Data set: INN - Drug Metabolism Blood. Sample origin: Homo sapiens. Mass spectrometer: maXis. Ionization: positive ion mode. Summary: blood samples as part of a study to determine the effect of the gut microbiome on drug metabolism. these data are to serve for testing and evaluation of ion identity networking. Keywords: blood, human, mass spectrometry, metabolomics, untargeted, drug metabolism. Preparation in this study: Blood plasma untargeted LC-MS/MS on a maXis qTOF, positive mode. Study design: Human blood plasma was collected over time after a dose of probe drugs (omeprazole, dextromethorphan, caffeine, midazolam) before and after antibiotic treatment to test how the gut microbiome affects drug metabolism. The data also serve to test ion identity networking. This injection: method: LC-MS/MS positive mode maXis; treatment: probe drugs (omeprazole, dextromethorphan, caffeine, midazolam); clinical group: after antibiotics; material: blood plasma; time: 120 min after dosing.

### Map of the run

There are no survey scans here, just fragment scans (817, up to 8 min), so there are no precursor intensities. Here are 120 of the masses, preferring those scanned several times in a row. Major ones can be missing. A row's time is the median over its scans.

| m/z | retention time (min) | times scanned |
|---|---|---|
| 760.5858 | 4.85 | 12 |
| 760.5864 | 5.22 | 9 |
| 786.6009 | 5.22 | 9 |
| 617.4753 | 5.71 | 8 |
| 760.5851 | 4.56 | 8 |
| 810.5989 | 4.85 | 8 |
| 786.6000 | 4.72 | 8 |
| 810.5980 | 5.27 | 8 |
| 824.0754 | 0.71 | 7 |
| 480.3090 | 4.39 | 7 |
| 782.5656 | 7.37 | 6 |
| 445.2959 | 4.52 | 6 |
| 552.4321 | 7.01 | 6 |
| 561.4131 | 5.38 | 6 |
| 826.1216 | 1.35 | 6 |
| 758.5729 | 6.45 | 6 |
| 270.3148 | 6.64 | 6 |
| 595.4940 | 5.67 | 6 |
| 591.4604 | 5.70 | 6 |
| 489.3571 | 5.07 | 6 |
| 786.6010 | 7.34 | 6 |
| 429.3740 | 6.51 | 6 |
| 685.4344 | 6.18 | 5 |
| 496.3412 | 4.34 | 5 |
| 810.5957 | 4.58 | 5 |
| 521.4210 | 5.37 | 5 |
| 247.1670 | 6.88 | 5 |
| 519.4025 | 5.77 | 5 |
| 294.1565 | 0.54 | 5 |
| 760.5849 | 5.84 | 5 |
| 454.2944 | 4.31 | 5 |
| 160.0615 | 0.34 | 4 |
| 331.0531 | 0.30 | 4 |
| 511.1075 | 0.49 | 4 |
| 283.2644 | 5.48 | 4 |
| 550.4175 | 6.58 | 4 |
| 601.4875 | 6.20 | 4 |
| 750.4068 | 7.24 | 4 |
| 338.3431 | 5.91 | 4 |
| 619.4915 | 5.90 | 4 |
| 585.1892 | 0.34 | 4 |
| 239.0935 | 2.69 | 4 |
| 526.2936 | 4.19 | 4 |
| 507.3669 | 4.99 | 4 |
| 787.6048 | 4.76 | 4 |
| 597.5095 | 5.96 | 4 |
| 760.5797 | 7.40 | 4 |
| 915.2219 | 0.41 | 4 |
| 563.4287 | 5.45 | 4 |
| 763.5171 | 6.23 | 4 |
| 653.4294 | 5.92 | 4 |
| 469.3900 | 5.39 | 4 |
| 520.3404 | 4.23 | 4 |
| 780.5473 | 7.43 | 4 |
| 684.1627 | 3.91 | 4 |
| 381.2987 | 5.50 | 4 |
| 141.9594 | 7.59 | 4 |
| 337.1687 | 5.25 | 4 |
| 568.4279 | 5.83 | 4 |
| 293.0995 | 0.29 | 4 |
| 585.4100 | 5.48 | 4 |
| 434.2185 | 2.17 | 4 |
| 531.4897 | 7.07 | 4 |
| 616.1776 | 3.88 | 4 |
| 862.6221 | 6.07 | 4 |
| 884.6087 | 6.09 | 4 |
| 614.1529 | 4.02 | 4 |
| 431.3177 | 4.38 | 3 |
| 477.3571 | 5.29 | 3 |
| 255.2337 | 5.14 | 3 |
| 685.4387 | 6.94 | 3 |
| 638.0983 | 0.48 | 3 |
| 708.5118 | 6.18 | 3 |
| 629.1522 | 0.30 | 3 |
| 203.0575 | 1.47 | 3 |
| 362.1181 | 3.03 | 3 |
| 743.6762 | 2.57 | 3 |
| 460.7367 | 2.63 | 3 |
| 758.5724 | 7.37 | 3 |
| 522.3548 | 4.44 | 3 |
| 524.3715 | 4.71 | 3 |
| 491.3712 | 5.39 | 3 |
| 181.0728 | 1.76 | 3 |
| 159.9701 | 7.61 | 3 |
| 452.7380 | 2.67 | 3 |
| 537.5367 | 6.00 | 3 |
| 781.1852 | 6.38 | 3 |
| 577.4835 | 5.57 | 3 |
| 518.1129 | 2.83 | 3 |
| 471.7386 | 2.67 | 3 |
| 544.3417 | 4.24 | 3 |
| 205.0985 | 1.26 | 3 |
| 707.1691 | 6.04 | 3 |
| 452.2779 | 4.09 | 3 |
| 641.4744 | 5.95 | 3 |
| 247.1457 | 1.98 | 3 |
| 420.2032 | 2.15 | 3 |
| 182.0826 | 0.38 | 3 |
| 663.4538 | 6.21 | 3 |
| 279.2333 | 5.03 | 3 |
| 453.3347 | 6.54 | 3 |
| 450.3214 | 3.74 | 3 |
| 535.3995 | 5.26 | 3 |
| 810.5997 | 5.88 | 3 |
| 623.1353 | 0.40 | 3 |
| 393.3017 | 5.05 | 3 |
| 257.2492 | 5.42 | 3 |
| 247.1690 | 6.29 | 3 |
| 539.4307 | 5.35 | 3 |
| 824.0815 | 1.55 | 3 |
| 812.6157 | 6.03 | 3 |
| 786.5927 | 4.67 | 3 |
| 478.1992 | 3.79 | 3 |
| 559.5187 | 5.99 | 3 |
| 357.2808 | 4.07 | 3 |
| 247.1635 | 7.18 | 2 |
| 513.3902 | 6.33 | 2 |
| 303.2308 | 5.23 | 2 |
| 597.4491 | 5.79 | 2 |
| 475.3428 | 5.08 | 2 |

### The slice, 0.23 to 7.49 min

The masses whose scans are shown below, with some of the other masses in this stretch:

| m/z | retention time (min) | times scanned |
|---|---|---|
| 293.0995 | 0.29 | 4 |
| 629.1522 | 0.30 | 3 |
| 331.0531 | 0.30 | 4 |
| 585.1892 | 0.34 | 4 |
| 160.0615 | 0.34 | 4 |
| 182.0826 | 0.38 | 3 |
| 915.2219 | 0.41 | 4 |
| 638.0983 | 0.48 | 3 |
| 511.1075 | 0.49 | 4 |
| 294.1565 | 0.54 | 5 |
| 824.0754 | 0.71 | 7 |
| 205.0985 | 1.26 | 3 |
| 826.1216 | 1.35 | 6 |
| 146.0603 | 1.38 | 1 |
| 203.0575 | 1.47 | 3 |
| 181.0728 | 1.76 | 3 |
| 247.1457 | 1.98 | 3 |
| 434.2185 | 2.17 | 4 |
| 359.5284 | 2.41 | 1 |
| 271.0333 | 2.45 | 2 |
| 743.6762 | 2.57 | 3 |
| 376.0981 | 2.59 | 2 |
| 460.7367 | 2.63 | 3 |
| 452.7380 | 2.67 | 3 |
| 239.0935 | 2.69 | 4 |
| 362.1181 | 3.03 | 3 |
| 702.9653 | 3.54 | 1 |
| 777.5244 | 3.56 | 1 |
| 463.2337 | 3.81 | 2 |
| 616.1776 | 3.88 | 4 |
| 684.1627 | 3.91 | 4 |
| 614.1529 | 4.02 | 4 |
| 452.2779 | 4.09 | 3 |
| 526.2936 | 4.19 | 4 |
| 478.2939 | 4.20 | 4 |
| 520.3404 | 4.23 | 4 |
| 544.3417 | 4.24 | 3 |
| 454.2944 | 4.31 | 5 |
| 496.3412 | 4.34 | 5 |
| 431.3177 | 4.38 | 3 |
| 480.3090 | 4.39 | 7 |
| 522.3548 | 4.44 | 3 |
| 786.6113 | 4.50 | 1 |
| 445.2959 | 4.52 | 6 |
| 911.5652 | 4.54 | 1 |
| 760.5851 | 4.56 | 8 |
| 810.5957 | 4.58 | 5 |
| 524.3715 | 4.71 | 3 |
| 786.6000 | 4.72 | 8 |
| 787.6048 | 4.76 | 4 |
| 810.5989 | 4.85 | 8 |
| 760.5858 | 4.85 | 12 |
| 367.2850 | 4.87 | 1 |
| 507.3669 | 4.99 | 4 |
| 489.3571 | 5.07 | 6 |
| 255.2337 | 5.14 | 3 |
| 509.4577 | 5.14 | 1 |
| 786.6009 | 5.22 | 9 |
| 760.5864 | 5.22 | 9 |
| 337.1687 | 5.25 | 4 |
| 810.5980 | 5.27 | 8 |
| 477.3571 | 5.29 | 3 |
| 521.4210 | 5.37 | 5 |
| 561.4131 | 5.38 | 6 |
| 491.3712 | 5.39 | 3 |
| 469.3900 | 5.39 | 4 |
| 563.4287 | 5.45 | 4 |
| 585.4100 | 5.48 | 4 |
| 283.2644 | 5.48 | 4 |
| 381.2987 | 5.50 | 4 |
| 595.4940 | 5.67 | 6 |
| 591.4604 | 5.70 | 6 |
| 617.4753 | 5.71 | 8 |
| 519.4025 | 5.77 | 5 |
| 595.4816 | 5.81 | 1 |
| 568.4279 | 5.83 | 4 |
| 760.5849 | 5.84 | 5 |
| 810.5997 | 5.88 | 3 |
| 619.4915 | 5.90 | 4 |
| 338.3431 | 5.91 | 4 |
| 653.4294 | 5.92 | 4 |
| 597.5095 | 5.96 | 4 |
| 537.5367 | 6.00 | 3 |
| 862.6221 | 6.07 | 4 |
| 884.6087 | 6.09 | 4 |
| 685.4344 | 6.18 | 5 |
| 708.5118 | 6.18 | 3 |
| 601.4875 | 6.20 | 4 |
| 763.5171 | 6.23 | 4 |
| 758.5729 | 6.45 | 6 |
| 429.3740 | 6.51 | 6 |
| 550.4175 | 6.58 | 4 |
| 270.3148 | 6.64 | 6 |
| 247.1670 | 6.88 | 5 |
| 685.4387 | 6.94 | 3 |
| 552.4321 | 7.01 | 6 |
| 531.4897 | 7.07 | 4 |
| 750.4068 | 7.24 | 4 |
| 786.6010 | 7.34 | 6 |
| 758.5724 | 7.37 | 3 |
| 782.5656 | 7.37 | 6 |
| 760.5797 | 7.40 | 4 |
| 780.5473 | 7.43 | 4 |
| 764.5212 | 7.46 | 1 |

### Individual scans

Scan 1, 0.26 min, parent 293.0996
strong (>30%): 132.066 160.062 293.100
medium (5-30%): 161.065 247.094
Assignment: C10H16N2O8, seen as [M+H]+; assigned to EDTA, O=C(O)CN(CCN(CC(=O)O)CC(=O)O)CC(=O)O.
Possible structures for C10H16N2O8 [M+H]+ (probability):
  0.94 EDTA, O=C(O)CN(CCN(CC(=O)O)CC(=O)O)CC(=O)O
  0.06 other
Assigned peaks:
  132.066 = C5H10NO3+ (loss of C5H7NO5)
  160.062 = C6H10NO4+ (loss of C4H7NO4)
  247.094 = C9H15N2O6+ (loss of CH2O2)
  293.100 = C10H17N2O8+ (precursor)

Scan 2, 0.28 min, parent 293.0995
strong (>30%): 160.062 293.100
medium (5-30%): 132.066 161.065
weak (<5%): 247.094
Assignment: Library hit: EDTA; C10H16N2O8; [M+H]+; O=C(O)CN(CCN(CC(=O)O)CC(=O)O)CC(=O)O.
Assigned peaks:
  132.066 = C5H10NO3+ (loss of C5H7NO5)
  160.062 = C6H10NO4+ (loss of C4H7NO4)
  247.094 = C9H15N2O6+ (loss of CH2O2)
  293.100 = C10H17N2O8+ (precursor)

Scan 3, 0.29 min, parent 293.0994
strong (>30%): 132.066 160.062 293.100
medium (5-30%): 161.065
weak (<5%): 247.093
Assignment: C10H16N2O8, seen as [M+H]+. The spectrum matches EDTA, O=C(O)CN(CCN(CC(=O)O)CC(=O)O)CC(=O)O (MSI level 2).
Assigned peaks:
  132.066 = C5H10NO3+ (loss of C5H7NO5)
  160.062 = C6H10NO4+ (loss of C4H7NO4)
  247.093 = C9H15N2O6+ (loss of CH2O2)
  293.100 = C10H17N2O8+ (precursor)

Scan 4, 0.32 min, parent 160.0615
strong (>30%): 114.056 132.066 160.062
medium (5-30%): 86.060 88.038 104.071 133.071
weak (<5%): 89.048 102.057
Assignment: The ion is C6H10NO4+. May be an in-source fragment.
Assigned peaks:
  86.060 = C4H8NO+ (loss of C2H2O3)
  88.038 = C3H6NO2+ (loss of C3H4O2)
  102.057 = C4H8NO2+ (loss of C2H2O2)
  104.071 = C4H10NO2+ (loss of C2O2)
  114.056 = C5H8NO2+ (loss of CH2O2)
  132.066 = C5H10NO3+ (loss of CO)
  160.062 = C6H10NO4+ (precursor)

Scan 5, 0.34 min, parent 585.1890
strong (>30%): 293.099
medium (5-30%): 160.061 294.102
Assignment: Elutes with scan 1, and the two masses fit one molecule, C10H16N2O8, as [M+H]+ there and [2M+H]+ here. That would make the ion C20H33N4O16+.
Assigned peaks:
  160.061 = C6H10NO4+

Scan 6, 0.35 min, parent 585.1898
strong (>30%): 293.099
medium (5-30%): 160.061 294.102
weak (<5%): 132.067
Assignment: Elutes with scan 1, and together they fit one molecule, C10H16N2O8, as [M+H]+ there and [2M+H]+ here. So this ion is probably C20H33N4O16+.
Assigned peaks:
  160.061 = C6H10NO4+

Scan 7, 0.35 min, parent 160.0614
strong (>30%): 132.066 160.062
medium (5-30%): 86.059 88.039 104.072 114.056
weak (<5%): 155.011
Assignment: The ion is C6H10NO4+. May be an in-source fragment.
Assigned peaks:
  86.059 = C4H8NO+ (loss of C2H2O3)
  88.039 = C3H6NO2+ (loss of C3H4O2)
  104.072 = C4H10NO2+ (loss of C2O2)
  114.056 = C5H8NO2+ (loss of CH2O2)
  132.066 = C5H10NO3+ (loss of CO)
  160.062 = C6H10NO4+ (precursor)

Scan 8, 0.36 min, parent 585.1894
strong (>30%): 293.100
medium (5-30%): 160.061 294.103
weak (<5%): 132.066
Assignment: Appears at about the same time as scan 1, and the two masses fit one molecule, C10H16N2O8, as [M+H]+ there and [2M+H]+ here. So this ion is probably C20H33N4O16+.
Assigned peaks:
  160.061 = C6H10NO4+

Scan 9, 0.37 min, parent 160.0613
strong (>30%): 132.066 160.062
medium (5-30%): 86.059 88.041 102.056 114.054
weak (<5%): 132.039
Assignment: The ion is C6H10NO4+. May be an in-source fragment.
Assigned peaks:
  86.059 = C4H8NO+ (loss of C2H2O3)
  88.041 = C3H6NO2+ (loss of C3H4O2)
  102.056 = C4H8NO2+ (loss of C2H2O2)
  114.054 = C5H8NO2+ (loss of CH2O2)
  132.066 = C5H10NO3+ (loss of CO)
  160.062 = C6H10NO4+ (precursor)

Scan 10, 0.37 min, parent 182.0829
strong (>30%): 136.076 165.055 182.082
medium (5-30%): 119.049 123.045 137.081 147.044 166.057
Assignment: Tyrosine, C9H11NO3, [M+H]+, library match (level 2). SMILES c1cc(O)ccc1CC(N)C(=O)O.
Assigned peaks:
  119.049 = C8H7O+ (loss of CH5NO2)
  123.045 = C7H7O2+ (loss of C2H5NO)
  136.076 = C8H10NO+ (loss of CH2O2)
  147.044 = C9H7O2+ (loss of H2O + NH3)
  165.055 = C9H9O3+ (loss of NH3)
  182.082 = C9H12NO3+ (precursor)

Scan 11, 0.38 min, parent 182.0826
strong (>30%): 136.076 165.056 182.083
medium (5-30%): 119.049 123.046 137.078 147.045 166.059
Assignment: [M+H]+, C9H11NO3, NC(Cc1ccc(O)cc1)C(=O)O, Tyrosine [level 2] Stereochemistry is not determined.
Assigned peaks:
  119.049 = C8H7O+ (loss of CH5NO2)
  136.076 = C8H10NO+ (loss of CH2O2)
  147.045 = C9H7O2+ (loss of H2O + NH3)
  165.056 = C9H9O3+ (loss of NH3)
  182.083 = C9H12NO3+ (precursor)

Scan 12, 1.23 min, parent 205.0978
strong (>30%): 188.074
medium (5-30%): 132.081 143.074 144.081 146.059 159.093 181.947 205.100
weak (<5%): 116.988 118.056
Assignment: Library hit: Tryptophan; C11H12N2O2; [M+H]+; NC(Cc1c[nH]c2ccccc12)C(=O)O. Alternative with the same formula: O=C(O)CNCc1c[nH]c2ccccc12.
Assigned peaks:
  132.081 = C9H10N+ (loss of C2H3NO2)
  144.081 = C10H10N+ (loss of CH3NO2)
  146.059 = C9H8NO+ (loss of C2H5NO)
  159.093 = C10H11N2+ (loss of CH2O2)

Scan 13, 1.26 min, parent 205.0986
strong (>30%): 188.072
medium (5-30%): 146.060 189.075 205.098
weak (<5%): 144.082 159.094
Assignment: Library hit: Tryptophan; C11H12N2O2; [M+H]+; NC(Cc1c[nH]c2ccccc12)C(=O)O. Could also be O=C(O)CNCc1c[nH]c2ccccc12.
Assigned peaks:
  144.082 = C10H10N+ (loss of CH3NO2)
  146.060 = C9H8NO+ (loss of C2H5NO)
  159.094 = C10H11N2+ (loss of CH2O2)
  188.072 = C11H10NO2+ (loss of NH3)
  205.098 = C11H13N2O2+ (precursor)

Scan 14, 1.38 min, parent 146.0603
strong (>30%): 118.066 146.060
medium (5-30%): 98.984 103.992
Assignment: The ion is C9H8NO+.
Assigned peaks:
  118.066 = C8H8N+ (loss of CO)
  146.060 = C9H8NO+ (precursor)

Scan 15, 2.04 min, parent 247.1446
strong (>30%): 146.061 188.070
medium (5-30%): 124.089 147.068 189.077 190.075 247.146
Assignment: The ion is C14H19N2O2+. Likely class: Carboxylic acids and derivatives.
Assigned peaks:
  146.061 = C9H8NO+ (loss of C5H11NO)
  188.070 = C11H10NO2+ (loss of C3H9N)
  247.146 = C14H19N2O2+ (precursor)

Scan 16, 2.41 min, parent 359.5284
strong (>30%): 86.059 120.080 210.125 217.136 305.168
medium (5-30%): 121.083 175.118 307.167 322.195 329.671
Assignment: Low-mass fragments fit 86.059 C4H8NO+. Formula: undetermined. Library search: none.

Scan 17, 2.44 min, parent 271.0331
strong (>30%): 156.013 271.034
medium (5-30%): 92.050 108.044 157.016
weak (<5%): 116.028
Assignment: [M+H]+ of sulfamethizole (C9H10N4O2S2); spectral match. N(c1nnc(C)s1)S(=O)(=O)c1ccc(N)cc1.
Assigned peaks:
  92.050 = C6H6N+ (loss of C3H5N3O2S2)
  108.044 = C6H6NO+ (loss of C3H5N3OS2)
  116.028 = C3H6N3S+ (loss of C6H5NO2S)
  156.013 = C6H6NO2S+ (loss of C3H5N3S)
  271.034 = C9H11N4O2S2+ (precursor)

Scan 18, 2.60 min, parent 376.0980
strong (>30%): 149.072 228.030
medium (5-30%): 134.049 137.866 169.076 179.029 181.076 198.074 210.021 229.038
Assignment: [M+H]+ of C17H17N3O5S; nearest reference COc1ccc2[nH]c(S(=O)Cc3ncc(C(=O)O)c(OC)c3C)nc2c1, or a close isomer.
Assigned peaks:
  149.072 = C8H9N2O+
  179.029 = C8H7N2OS+ (loss of C9H11NO4)
  181.076 = C12H9N2+ (loss of C5H9NO5S)
  198.074 = C9H12NO4+ (loss of C8H6N2OS)

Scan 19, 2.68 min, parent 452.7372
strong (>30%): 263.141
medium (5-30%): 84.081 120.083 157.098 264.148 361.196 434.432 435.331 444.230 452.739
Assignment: Low-mass fragments fit 84.081 C5H10N+. Formula: undetermined. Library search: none.

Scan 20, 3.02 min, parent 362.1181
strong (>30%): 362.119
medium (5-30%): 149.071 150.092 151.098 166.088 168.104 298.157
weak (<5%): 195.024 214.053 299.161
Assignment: C17H19N3O4S, seen as [M+H]+; assigned to Omeprazole sulfone, COc1ccc2nc(S(=O)(=O)Cc3ncc(C)c(OC)c3C)[nH]c2c1. Likely class: Benzimidazoles.
Possible structures for C17H19N3O4S [M+H]+ (probability):
  0.91 Omeprazole sulfone, COc1ccc2nc(S(=O)(=O)Cc3ncc(C)c(OC)c3C)[nH]c2c1
  0.09 other
Assigned peaks:
  149.071 = C8H9N2O+
  150.092 = C9H12NO+
  214.053 = C9H12NO3S+ (loss of C8H8N2O)
  298.157 = C17H20N3O2+ (loss of O2S)
  362.119 = C17H20N3O4S+ (precursor)

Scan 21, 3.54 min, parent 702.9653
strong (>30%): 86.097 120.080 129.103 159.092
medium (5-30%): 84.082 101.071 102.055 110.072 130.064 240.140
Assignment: Ion C19H22BrFKN2O18+; neutral C19H22BrFN2O18, RDBE 9; structure open.
Assigned peaks:
  84.082 = C5H10N+
  86.097 = C5H12N+
  101.071 = C4H9N2O+
  102.055 = C4H8NO2+
  129.103 = C6H13N2O+
  130.064 = C9H8N+

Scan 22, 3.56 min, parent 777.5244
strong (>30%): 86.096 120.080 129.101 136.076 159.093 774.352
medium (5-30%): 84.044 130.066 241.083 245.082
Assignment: Low-mass fragments fit 86.096 C5H12N+. Often a marker: 86.096 (leucine or isoleucine immonium); isomers are possible. Formula: undetermined. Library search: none.

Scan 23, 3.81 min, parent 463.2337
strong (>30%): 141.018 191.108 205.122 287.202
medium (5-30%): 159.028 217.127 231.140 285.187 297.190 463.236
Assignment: The ion is C25H35O8+.
Assigned peaks:
  141.018 = C6H5O4+
  159.028 = C6H7O5+
  191.108 = C12H15O2+
  205.122 = C13H17O2+
  231.140 = C15H19O2+
  285.187 = C19H25O2+ (loss of C6H10O6)
  287.202 = C19H27O2+ (loss of C6H8O6)
  297.190 = C13H29O7+ (loss of C12H6O)
  463.236 = C25H35O8+ (precursor)

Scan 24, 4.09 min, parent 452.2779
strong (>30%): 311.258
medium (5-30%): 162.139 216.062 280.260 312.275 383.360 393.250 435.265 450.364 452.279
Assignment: Level 3: LPE 16:1 | C21H42NO7P | [M+H]+.
Assigned peaks:
  216.062 = C5H15NO6P+
  311.258 = C19H35O3+ (loss of C2H8NO4P)
  452.279 = C21H43NO7P+ (precursor)

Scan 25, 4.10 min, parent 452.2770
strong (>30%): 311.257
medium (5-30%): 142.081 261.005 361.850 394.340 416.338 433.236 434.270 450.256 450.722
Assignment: Level 3: LPE 16:1 | C21H42NO7P | [M+H]+.
Assigned peaks:
  311.257 = C19H35O3+ (loss of C2H8NO4P)
  434.270 = C21H41NO6P+ (loss of H2O)

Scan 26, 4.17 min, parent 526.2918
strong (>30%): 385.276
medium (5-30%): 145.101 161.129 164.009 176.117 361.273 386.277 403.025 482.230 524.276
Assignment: Level 3: LPE 22:6 | C27H44NO7P | [M+H]+.
Assigned peaks:
  145.101 = C11H13+
  164.009 = C4H7NO4P+
  361.273 = C23H37O3+ (loss of C4H8NO4P)
  385.276 = C25H37O3+ (loss of C2H8NO4P)
  482.230 = C24H37NO7P+ (loss of C3H8)

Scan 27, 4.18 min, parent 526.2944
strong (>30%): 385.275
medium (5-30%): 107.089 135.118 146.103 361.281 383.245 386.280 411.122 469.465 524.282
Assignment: Fragments are those of a lysophosphatidylethanolamine. Mass fits LPE 22:6, C27H44NO7P, as [M+H]+.
Assigned peaks:
  135.118 = C10H15+
  385.275 = C25H37O3+ (loss of C2H8NO4P)

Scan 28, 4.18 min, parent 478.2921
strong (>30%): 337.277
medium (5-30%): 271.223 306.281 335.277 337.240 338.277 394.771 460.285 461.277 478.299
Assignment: LPE 18:2, C23H44NO7P, [M+H]+; lysophosphatidylethanolamine by its class-specific fragments. Double-bond position and branching are not determined.
Assigned peaks:
  306.281 = C20H36NO+ (loss of C3H9O6P)
  337.240 = C20H33O4+
  337.277 = C21H37O3+ (loss of C2H8NO4P)
  460.285 = C23H43NO6P+ (loss of H2O)

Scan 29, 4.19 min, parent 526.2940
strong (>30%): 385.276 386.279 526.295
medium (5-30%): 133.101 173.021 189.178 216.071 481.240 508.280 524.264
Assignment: [M+H]+ of LPE 22:6, C27H44NO7P (rule-based lipid annotation).
Assigned peaks:
  133.101 = C10H13+
  173.021 = C3H10O6P+
  385.276 = C25H37O3+ (loss of C2H8NO4P)
  386.279 = C21H41NO3P+ (loss of C6H4O4)
  481.240 = C25H38O7P+ (loss of C2H7N)
  508.280 = C27H43NO6P+ (loss of H2O)
  526.295 = C27H45NO7P+ (precursor)

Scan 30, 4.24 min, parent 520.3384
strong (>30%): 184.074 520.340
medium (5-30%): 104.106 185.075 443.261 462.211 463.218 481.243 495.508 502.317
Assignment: LPC 18:2, C26H50NO7P, [M+H]+; lysophosphatidylcholine by its class-specific fragments.
Assigned peaks:
  104.106 = C5H14NO+
  443.261 = C23H40O6P+
  520.340 = C26H51NO7P+ (precursor)

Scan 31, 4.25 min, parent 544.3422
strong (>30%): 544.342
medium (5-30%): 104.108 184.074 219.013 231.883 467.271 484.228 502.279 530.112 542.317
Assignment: Level 3: LPC 20:4 | C28H50NO7P | [M+H]+.
Assigned peaks:
  104.108 = C5H14NO+
  544.342 = C28H51NO7P+ (precursor)

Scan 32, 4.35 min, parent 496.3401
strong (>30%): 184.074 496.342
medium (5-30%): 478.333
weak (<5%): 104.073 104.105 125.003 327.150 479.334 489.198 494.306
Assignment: The ion is C24H51NO7P+.
Assigned peaks:
  104.105 = C5H14NO+
  478.333 = C24H49NO6P+ (loss of H2O)
  496.342 = C24H51NO7P+ (precursor)

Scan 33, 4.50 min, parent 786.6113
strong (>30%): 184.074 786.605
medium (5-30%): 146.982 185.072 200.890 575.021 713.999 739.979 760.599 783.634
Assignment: Best ion formula, uncertain: C44H85NO8P+. Likely class: Glycerophospholipids. This scan alone may not settle the call.
Assigned peaks:
  146.982 = C4H4O4P+
  786.605 = C44H85NO8P+ (precursor)

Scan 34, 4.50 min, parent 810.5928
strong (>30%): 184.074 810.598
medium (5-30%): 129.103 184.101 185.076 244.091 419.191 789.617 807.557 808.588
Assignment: Probably PC 38:4, C46H84NO8P, as [M+H]+. This scan alone may not settle the call.

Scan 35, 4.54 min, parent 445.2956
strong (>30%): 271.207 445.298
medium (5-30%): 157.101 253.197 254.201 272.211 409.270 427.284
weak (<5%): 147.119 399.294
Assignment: The ion is C27H41O5+.
Assigned peaks:
  147.119 = C11H15+
  157.101 = C12H13+
  253.197 = C19H25+ (loss of C8H16O5)
  271.207 = C19H27O+ (loss of C8H14O4)
  409.270 = C27H37O3+ (loss of 2 H2O)
  427.284 = C27H39O4+ (loss of H2O)
  445.298 = C27H41O5+ (precursor)

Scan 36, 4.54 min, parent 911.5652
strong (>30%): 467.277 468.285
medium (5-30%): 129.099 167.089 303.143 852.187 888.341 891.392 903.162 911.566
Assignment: C54H80NaO10+; most likely C27H40O5 as [2M+Na]+. No structure assigned. Likely class: Steroids and steroid derivatives. This ion alone may not settle the call.

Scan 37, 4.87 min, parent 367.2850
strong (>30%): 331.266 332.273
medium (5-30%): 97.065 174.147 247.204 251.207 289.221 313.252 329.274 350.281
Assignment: The ion is C22H39O4+.
Possible structures for C22H38O4 [M+H]+ (probability):
  0.20 CC(O)C1(O)CCC2C3CCC4(C)CC(O)CCC4(C)C3C(O)CC21C
  0.80 other
Assigned peaks:
  97.065 = C6H9O+
  247.204 = C17H27O+ (loss of C5H12O3)
  313.252 = C22H33O+ (loss of 3 H2O)
  331.266 = C22H35O2+ (loss of 2 H2O)

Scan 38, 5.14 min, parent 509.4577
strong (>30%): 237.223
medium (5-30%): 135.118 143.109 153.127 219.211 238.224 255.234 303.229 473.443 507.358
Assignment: The ion is C32H61O4+.
Assigned peaks:
  135.118 = C10H15+
  153.127 = C10H17O+
  219.211 = C16H27+
  237.223 = C16H29O+
  255.234 = C16H31O2+

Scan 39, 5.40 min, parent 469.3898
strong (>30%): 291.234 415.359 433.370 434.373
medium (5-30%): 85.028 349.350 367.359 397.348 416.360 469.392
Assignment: Best ion formula, uncertain: C28H53O5+.
Assigned peaks:
  85.028 = C4H5O2+
  349.350 = C24H45O+ (loss of C4H8O4)
  367.359 = C24H47O2+ (loss of C4H6O3)
  397.348 = C28H45O+
  415.359 = C28H47O2+ (loss of 3 H2O)
  433.370 = C28H49O3+ (loss of 2 H2O)
  469.392 = C28H53O5+ (precursor)

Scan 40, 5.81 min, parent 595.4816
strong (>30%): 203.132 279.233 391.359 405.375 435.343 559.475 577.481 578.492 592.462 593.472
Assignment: Best ion formula, uncertain: C36H65O6+. The selected precursor is its M+2 isotope peak.

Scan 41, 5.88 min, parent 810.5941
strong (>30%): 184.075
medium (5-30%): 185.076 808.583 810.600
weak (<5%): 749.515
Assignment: C46H85NO8P+; most likely C46H84NO8P as [M+H]+. No structure assigned.

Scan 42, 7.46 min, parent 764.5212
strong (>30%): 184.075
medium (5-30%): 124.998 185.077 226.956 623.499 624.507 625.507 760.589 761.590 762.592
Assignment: The ion is C43H75NO8P+. Likely class: Glycerophospholipids.
Assigned peaks:
  124.998 = C2H6O4P+
  624.507 = C37H71NO4P+ (loss of C6H4O4)

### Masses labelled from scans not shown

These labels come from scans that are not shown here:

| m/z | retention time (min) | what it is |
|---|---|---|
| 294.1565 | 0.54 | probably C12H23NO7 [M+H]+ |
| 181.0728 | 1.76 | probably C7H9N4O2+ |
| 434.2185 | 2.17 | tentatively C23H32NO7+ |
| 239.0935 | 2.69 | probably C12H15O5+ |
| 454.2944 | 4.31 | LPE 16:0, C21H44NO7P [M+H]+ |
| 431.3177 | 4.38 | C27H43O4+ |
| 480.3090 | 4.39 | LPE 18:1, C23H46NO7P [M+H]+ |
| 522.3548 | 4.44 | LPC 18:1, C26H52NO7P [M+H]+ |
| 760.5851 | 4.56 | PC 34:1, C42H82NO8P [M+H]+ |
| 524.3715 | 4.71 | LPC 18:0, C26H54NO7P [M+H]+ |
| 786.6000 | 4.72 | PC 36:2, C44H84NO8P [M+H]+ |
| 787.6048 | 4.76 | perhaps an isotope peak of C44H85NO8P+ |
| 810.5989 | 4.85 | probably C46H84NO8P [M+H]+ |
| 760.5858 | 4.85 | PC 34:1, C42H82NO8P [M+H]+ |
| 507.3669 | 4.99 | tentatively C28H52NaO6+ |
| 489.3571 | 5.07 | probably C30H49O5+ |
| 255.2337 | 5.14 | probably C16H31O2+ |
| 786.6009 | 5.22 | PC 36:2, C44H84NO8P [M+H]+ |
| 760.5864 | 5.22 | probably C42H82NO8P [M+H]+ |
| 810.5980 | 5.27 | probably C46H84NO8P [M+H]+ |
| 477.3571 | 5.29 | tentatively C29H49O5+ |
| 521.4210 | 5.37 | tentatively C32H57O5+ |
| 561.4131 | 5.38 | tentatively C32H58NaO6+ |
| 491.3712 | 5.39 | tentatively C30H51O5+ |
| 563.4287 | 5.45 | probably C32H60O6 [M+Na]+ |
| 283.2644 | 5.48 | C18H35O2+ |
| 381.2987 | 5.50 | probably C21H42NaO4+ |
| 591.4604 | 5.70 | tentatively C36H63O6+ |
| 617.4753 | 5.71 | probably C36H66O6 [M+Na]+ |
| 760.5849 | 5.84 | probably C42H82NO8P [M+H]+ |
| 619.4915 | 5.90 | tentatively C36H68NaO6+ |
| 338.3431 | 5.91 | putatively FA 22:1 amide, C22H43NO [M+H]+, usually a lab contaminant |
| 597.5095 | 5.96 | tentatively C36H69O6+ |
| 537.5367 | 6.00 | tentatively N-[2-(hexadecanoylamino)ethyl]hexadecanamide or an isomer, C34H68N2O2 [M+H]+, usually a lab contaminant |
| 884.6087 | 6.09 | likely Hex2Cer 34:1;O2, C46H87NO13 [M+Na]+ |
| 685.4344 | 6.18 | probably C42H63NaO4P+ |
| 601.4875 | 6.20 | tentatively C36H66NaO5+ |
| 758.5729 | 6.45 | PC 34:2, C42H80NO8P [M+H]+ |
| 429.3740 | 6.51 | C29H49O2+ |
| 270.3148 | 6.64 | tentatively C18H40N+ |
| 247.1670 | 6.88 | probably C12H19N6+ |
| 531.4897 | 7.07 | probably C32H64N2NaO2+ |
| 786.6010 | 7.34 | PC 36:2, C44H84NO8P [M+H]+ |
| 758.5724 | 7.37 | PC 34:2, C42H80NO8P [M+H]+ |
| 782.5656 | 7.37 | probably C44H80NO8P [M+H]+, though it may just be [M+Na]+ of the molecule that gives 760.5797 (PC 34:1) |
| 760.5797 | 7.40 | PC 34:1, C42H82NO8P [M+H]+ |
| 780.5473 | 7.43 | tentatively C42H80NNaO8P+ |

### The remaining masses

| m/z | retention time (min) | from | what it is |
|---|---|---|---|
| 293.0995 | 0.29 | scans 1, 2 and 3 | EDTA, C10H16N2O8 [M+H]+, usually a lab contaminant |
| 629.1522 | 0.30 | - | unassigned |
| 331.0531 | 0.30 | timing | probably [M+K]+ of the molecule that gives 293.0995 (EDTA), usually a lab contaminant |
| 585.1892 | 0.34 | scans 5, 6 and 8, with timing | probably [2M+H]+ of the molecule that gives 293.0995 (EDTA), usually a lab contaminant |
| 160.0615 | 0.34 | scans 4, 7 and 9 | C6H10NO4+ |
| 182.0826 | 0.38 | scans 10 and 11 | putatively Tyrosine, C9H11NO3 [M+H]+ |
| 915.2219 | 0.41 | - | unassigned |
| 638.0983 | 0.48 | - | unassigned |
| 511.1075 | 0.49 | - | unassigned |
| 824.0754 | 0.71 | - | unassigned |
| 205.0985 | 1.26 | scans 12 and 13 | putatively Tryptophan or an isomer, C11H12N2O2 [M+H]+ |
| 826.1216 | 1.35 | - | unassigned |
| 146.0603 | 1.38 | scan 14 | C9H8NO+ |
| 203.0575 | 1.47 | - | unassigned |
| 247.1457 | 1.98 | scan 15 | C14H19N2O2+ |
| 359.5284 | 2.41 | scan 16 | unassigned |
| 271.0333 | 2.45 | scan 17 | putatively sulfamethizole, C9H10N4O2S2 [M+H]+, often an added standard |
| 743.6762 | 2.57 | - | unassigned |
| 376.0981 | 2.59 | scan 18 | tentatively COc1ccc2[nH]c(S(=O)Cc3ncc(C(=O)O)c(OC)c3C)nc2c1 or an isomer, C17H17N3O5S [M+H]+ |
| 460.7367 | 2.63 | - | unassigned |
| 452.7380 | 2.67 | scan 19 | unassigned |
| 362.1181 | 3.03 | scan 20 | Omeprazole sulfone, C17H19N3O4S [M+H]+ |
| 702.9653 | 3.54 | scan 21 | C19H22BrFKN2O18+ |
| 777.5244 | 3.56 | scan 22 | unassigned |
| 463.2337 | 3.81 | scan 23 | C25H35O8+ |
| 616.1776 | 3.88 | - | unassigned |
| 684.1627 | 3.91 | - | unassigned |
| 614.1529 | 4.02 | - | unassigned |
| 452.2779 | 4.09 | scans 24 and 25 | LPE 16:1, C21H42NO7P [M+H]+ |
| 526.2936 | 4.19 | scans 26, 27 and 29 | LPE 22:6, C27H44NO7P [M+H]+ |
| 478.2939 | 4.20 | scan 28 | LPE 18:2, C23H44NO7P [M+H]+ |
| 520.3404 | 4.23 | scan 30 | LPC 18:2, C26H50NO7P [M+H]+ |
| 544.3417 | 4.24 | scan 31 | LPC 20:4, C28H50NO7P [M+H]+ |
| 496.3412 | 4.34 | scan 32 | C24H51NO7P+ |
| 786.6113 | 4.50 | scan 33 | tentatively C44H85NO8P+ |
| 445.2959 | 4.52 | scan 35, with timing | probably [M+H]+ of the molecule that gives 911.5652 (C27H40O5) |
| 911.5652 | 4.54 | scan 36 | probably C27H40O5 [2M+Na]+ |
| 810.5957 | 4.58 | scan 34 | likely PC 38:4, C46H84NO8P [M+H]+ |
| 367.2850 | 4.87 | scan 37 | C22H39O4+ |
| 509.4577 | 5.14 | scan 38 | C32H61O4+ |
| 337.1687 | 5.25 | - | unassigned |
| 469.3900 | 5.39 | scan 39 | tentatively C28H53O5+ |
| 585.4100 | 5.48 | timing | probably [M+2Na-H]+ of the molecule that gives 563.4287 (C32H60O6) |
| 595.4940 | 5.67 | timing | probably [M+H]+ of the molecule that gives 617.4753 (C36H66O6) |
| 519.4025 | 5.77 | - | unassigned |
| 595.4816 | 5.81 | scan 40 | perhaps an isotope peak of C36H65O6+ |
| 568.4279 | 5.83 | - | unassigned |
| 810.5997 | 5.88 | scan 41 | probably C46H84NO8P [M+H]+ |
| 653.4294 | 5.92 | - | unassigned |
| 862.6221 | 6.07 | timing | probably [M+H]+ of the molecule that gives 884.6087 (likely Hex2Cer 34:1;O2) |
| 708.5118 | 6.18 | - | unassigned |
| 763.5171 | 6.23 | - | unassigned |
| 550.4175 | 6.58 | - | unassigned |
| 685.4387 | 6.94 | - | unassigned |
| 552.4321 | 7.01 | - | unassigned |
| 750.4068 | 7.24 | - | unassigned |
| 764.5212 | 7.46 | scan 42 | C43H75NO8P+ |

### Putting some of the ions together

- At 0.29 min, 3 masses probably come from one molecule, EDTA (C10H16N2O8), usually a lab contaminant: 293.0995 [M+H]+, 331.0531 [M+K]+ and 585.1892 [2M+H]+.
- At 4.54 min, 2 masses probably come from one molecule, C27H40O5: 911.5652 [2M+Na]+ and 445.2959 [M+H]+.
- At 5.45 min, 2 masses probably come from one molecule, C32H60O6: 563.4287 [M+Na]+ and 585.4100 [M+2Na-H]+.
- At 5.71 min, 2 masses probably come from one molecule, C36H66O6: 617.4753 [M+Na]+ and 595.4940 [M+H]+.
- At 6.09 min, 2 masses probably come from one molecule, likely Hex2Cer 34:1;O2 (C46H87NO13): 884.6087 [M+Na]+ and 862.6221 [M+H]+.